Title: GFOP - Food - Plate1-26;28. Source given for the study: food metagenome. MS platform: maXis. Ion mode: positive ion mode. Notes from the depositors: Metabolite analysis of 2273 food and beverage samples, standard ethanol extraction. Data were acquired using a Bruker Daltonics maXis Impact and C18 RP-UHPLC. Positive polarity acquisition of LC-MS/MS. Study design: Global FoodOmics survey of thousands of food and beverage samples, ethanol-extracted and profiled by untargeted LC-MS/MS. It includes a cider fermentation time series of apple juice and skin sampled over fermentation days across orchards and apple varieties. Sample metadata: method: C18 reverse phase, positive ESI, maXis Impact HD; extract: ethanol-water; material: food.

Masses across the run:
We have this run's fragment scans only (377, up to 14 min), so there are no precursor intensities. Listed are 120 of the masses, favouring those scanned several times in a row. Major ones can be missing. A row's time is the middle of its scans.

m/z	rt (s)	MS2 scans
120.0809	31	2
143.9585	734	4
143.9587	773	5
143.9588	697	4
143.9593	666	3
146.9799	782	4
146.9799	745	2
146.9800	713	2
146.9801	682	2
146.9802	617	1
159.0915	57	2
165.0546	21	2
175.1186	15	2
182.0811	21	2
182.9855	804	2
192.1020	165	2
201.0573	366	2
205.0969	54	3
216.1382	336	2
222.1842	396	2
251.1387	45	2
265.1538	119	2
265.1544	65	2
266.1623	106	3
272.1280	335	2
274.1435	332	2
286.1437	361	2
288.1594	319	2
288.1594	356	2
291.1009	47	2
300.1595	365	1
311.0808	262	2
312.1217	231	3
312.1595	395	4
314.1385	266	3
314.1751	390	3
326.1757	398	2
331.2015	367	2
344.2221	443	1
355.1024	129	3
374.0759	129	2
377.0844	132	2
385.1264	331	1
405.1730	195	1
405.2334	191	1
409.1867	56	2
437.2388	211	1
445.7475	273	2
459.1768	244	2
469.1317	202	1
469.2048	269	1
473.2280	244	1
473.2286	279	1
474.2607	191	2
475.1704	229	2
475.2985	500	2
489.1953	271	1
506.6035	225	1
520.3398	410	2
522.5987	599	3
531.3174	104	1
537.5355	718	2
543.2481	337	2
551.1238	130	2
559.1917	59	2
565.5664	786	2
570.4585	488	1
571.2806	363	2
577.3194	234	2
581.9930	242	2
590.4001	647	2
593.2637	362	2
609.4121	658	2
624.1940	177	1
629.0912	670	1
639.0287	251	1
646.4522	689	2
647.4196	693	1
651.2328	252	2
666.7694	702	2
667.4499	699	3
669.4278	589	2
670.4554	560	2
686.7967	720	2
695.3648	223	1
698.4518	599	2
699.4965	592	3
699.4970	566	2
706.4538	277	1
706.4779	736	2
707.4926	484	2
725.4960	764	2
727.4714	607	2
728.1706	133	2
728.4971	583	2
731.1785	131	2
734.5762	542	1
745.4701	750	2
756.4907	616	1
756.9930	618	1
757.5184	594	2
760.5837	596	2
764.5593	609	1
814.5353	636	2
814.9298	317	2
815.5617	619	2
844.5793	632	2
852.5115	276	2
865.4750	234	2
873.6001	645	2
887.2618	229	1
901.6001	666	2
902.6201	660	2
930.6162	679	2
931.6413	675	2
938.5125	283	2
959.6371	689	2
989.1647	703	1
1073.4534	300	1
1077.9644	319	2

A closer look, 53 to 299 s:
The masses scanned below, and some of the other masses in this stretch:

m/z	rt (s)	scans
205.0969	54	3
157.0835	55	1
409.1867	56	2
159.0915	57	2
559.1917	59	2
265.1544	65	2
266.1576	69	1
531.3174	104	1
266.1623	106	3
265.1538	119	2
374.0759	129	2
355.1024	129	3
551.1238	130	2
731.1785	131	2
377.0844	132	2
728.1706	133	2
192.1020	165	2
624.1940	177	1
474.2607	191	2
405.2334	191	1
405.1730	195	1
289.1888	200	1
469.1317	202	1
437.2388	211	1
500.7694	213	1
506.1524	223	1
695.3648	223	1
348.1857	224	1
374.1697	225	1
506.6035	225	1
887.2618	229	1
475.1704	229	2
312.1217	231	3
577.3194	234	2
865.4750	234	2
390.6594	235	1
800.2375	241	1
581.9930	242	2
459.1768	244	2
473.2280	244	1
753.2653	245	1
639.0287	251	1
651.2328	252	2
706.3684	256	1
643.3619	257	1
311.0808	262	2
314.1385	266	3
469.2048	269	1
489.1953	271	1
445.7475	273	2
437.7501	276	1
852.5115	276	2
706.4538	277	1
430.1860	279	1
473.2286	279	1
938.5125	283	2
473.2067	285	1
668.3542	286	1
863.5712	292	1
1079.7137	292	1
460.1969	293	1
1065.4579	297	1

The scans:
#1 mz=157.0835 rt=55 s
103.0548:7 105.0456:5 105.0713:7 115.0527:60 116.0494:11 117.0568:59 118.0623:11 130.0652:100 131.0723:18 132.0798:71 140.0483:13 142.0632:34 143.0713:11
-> Formula: undetermined. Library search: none.

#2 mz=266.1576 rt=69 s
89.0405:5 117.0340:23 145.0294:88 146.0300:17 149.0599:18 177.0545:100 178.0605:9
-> [M+H]+ of C14H20N2O3; best candidate, uncertain: Feruloylputrescine, COc1cc(C=CC(=O)NCCCCN)ccc1O. What was isolated is the M+1 isotope of that ion.

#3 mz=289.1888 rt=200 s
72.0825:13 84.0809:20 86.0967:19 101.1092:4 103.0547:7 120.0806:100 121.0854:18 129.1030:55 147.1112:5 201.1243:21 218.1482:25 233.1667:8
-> By mass alone: 120.0806 C8H10N+, 86.0967 C5H12N+, 84.0809 C5H10N+. Commonly read as 120.0806 (phenylalanine immonium), 86.0967 (leucine or isoleucine immonium), 84.0809 (lysine or pipecolate immonium), though other structures fit. Formula: undetermined. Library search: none.

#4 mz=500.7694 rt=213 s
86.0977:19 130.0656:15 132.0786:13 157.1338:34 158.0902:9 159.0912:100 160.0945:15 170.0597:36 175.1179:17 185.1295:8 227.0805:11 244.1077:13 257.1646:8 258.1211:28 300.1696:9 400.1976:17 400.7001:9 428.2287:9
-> By mass alone: 159.0912 C10H11N2+, 157.1338 C8H17N2O+, 130.0656 C9H8N+. Commonly read as 159.0912 (tryptophan immonium), though other structures fit. Formula: undetermined. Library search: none.

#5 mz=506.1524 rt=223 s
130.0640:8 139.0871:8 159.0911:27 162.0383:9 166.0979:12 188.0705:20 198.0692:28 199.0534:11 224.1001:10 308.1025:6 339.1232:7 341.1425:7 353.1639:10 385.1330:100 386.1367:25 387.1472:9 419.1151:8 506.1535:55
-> By mass alone: 159.0911 C10H11N2+, 139.0871 C7H11N2O+. Commonly read as 159.0911 (tryptophan immonium), though other structures fit. Formula: undetermined. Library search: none.

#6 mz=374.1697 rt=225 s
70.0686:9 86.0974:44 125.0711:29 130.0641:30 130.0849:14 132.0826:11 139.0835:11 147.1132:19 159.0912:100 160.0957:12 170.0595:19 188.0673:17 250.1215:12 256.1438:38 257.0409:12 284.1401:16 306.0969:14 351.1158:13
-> Tentative composition C19H24N3O5+. A better scan would help confirm this.
Annotated peaks: m/z 86.0974 C5H12N+; m/z 125.0711 C6H9N2O+; m/z 147.1132 C6H15N2O2+; m/z 159.0912 C10H11N2+; m/z 170.0595 C11H8NO+; m/z 188.0673 C6H10N3O4+; m/z 256.1438 C15H18N3O+; m/z 284.1401 C16H18N3O2+ (loss of C3H6O3)

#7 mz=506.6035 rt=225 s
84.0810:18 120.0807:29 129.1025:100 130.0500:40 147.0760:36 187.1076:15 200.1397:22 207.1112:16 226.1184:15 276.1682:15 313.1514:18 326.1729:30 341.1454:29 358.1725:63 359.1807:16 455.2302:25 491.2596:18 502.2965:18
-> By mass alone: 147.0760 C5H11N2O3+, 130.0500 C5H8NO3+, 129.1025 C6H13N2O+, 120.0807 C8H10N+, 84.0810 C5H10N+. Commonly read as 120.0807 (phenylalanine immonium), 84.0810 (lysine or pipecolate immonium), though other structures fit. Formula: undetermined. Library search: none.

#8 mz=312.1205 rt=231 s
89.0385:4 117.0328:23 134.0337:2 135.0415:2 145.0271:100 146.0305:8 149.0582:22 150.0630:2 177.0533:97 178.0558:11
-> Formula: undetermined. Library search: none.

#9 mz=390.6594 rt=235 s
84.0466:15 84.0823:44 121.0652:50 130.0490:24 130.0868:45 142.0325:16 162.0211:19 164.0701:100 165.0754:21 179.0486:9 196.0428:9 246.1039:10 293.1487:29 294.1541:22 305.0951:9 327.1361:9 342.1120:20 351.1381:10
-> By mass alone: 130.0868 C6H12NO2+, 121.0652 C8H9O+. Formula: undetermined. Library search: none.

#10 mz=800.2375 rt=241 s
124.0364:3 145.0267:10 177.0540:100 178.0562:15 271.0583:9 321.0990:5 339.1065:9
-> Tentative composition C38H42NO18+.
Annotated peaks: m/z 177.0540 C10H9O3+; m/z 339.1065 C16H19O8+

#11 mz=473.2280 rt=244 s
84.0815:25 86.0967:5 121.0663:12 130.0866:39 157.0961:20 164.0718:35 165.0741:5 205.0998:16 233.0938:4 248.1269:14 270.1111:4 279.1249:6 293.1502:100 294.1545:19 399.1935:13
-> By mass alone: 130.0866 C6H12NO2+, 86.0967 C5H12N+, 84.0815 C5H10N+. Commonly read as 84.0815 (lysine or pipecolate immonium), though other structures fit. Formula: undetermined. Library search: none.

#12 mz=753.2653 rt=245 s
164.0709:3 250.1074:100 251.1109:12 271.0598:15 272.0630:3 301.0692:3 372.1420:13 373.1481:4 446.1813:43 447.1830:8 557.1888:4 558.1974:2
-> Formula candidates: C27H46N4NaO19+, score 0.22. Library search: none.

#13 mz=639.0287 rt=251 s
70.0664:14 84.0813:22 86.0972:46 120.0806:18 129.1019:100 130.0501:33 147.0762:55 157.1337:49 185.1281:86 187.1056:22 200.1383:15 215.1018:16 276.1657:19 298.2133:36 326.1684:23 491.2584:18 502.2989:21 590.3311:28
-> By mass alone: 157.1337 C8H17N2O+, 147.0762 C5H11N2O3+, 130.0501 C5H8NO3+, 120.0806 C8H10N+, 86.0972 C5H12N+, 84.0813 C5H10N+. Commonly read as 120.0806 (phenylalanine immonium), 86.0972 (leucine or isoleucine immonium), 84.0813 (lysine or pipecolate immonium), though other structures fit. Formula: undetermined. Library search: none.

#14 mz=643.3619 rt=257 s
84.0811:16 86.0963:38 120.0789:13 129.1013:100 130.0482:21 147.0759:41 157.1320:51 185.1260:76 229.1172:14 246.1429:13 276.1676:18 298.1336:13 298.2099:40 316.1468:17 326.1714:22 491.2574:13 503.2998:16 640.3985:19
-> By mass alone: 147.0759 C5H11N2O3+, 86.0963 C5H12N+, 84.0811 C5H10N+. Commonly read as 86.0963 (leucine or isoleucine immonium), 84.0811 (lysine or pipecolate immonium), though other structures fit. Formula: undetermined. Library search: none.

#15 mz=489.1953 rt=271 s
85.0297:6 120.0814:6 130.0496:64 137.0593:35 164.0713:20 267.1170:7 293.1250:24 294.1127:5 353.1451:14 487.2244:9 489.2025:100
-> By mass alone: 130.0496 C5H8NO3+, 120.0814 C8H10N+. Formula: undetermined. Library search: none.

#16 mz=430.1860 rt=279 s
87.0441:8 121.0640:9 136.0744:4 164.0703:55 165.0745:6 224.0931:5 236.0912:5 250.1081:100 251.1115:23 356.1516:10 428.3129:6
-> Tentative composition C23H28NO7+. Class: Benzene and substituted derivatives.
Annotated peaks: m/z 87.0441 C4H7O2+; m/z 121.0640 C8H9O+; m/z 164.0703 C9H10NO2+; m/z 236.0912 C12H14NO4+; m/z 250.1081 C13H16NO4+

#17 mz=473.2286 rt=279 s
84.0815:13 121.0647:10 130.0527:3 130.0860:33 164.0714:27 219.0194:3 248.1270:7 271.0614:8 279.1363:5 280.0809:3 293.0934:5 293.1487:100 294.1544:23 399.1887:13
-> By mass alone: 121.0647 C8H9O+, 84.0815 C5H10N+. Formula: undetermined. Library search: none.

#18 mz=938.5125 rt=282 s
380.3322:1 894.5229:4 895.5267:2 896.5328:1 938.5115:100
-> Tentative composition C45H78NO19+. What was isolated is the M+2 isotope of that ion.

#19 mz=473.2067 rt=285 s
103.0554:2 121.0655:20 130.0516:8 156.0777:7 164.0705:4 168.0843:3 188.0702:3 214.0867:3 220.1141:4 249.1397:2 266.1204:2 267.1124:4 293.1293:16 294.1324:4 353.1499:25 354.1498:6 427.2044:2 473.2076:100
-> By mass alone: 121.0655 C8H9O+. Formula: undetermined. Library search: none.

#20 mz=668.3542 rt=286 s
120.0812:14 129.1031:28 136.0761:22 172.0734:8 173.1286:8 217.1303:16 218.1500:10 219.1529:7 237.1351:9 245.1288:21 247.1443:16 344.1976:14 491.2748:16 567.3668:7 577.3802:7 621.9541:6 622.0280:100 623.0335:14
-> By mass alone: 173.1286 C8H17N2O2+, 136.0761 C8H10NO+, 120.0812 C8H10N+. Commonly read as 136.0761 (tyrosine immonium), though other structures fit. Formula: undetermined. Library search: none.

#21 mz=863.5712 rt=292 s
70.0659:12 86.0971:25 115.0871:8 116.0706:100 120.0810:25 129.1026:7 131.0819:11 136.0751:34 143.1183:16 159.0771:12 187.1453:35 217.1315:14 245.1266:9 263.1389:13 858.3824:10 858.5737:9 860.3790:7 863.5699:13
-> By mass alone: 143.1183 C7H15N2O+, 131.0819 C5H11N2O2+, 129.1026 C6H13N2O+, 120.0810 C8H10N+, 116.0706 C5H10NO2+, 115.0871 C5H11N2O+, 86.0971 C5H12N+, 70.0659 C4H8N+. Commonly read as 120.0810 (phenylalanine immonium), 86.0971 (leucine or isoleucine immonium), though other structures fit. Formula: undetermined. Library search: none.

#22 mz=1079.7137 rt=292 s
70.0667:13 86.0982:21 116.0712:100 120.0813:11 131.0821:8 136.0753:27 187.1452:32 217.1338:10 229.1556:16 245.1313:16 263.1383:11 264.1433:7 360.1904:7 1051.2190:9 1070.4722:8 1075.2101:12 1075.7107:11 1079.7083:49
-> By mass alone: 120.0813 C8H10N+, 116.0712 C5H10NO2+. Formula: undetermined. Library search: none.

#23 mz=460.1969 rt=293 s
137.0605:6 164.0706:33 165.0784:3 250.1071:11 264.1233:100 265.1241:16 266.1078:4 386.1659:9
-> Tentative composition C25H26N5O4+. A better scan would help confirm this.
Annotated peaks: m/z 137.0605 C8H9O2+; m/z 164.0706 C9H10NO2+; m/z 250.1071 C13H16NO4+
Ranked candidates for C25H25N5O4 [M+H]+: CC1NC(=O)C(CC2(O)c3ccccc3N3C(=O)C(C)(C)NC32)n2c1nc1ccccc1c2=O 0.10; CCC1NC2N(C1=O)c1ccccc1C2(O)CC1C(=O)NC(C)c2nc3ccccc3c(=O)n21 (in silico) 0.03; not listed 0.87

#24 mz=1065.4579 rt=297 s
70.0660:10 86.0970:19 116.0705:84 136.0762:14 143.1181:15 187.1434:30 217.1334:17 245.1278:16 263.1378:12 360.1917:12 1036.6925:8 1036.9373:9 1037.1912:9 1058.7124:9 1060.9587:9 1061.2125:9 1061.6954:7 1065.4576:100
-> By mass alone: 143.1181 C7H15N2O+, 136.0762 C8H10NO+, 116.0705 C5H10NO2+, 86.0970 C5H12N+. Commonly read as 136.0762 (tyrosine immonium), 86.0970 (leucine or isoleucine immonium), though other structures fit. Formula: undetermined. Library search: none.

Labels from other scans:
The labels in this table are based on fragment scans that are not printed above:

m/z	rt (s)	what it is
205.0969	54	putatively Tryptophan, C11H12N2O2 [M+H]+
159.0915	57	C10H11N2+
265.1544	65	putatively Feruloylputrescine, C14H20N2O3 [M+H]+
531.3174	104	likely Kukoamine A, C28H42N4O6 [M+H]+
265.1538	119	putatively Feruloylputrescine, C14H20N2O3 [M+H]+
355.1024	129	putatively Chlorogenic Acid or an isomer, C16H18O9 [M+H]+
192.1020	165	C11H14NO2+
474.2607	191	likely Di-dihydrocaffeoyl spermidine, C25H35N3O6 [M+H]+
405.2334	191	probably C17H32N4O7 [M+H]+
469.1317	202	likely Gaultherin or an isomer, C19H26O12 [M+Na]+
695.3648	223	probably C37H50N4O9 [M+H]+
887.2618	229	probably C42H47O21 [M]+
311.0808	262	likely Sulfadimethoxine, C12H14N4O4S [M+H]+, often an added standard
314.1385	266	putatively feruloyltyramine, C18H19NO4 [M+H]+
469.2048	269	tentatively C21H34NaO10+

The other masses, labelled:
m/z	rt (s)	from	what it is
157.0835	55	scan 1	unknown
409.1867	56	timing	probably [2M+H]+ of the molecule that gives 205.0969 (putatively Tryptophan)
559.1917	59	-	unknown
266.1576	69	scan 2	perhaps an isotope peak of C14H21N2O3+
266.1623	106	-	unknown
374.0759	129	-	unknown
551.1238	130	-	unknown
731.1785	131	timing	probably [2M+Na]+ of the molecule that gives 355.1024 (putatively Chlorogenic Acid or an isomer)
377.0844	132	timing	probably [M+Na]+ of the molecule that gives 355.1024 (putatively Chlorogenic Acid or an isomer)
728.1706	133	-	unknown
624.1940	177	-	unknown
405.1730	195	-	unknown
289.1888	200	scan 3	unknown
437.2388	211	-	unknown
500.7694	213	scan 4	unknown
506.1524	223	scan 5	unknown
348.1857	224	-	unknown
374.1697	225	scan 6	tentatively C19H24N3O5+
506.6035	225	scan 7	unknown
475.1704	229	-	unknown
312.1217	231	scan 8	unknown
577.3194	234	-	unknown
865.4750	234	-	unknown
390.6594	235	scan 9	unknown
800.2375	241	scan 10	tentatively C38H42NO18+
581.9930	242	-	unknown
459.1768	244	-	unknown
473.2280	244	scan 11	unknown
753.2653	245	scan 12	unknown
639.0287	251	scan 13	unknown
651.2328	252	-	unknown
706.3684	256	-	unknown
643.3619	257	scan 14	unknown
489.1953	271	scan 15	unknown
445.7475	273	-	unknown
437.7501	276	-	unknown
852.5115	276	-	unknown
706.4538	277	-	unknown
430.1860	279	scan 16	tentatively C23H28NO7+
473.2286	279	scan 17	unknown
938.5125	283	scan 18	perhaps an isotope peak of C45H78NO19+
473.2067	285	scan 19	unknown
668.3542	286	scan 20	unknown
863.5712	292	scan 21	unknown
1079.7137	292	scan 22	unknown
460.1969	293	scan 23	tentatively C25H26N5O4+
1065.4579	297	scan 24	unknown

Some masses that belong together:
- At 54 s, 2 masses probably come from one molecule, putatively Tryptophan (C11H12N2O2): 205.0969 [M+H]+ and 409.1867 [2M+H]+.
- At 129 s, 3 masses probably come from one molecule, putatively Chlorogenic Acid or an isomer (C16H18O9): 355.1024 [M+H]+, 377.0844 [M+Na]+ and 731.1785 [2M+Na]+.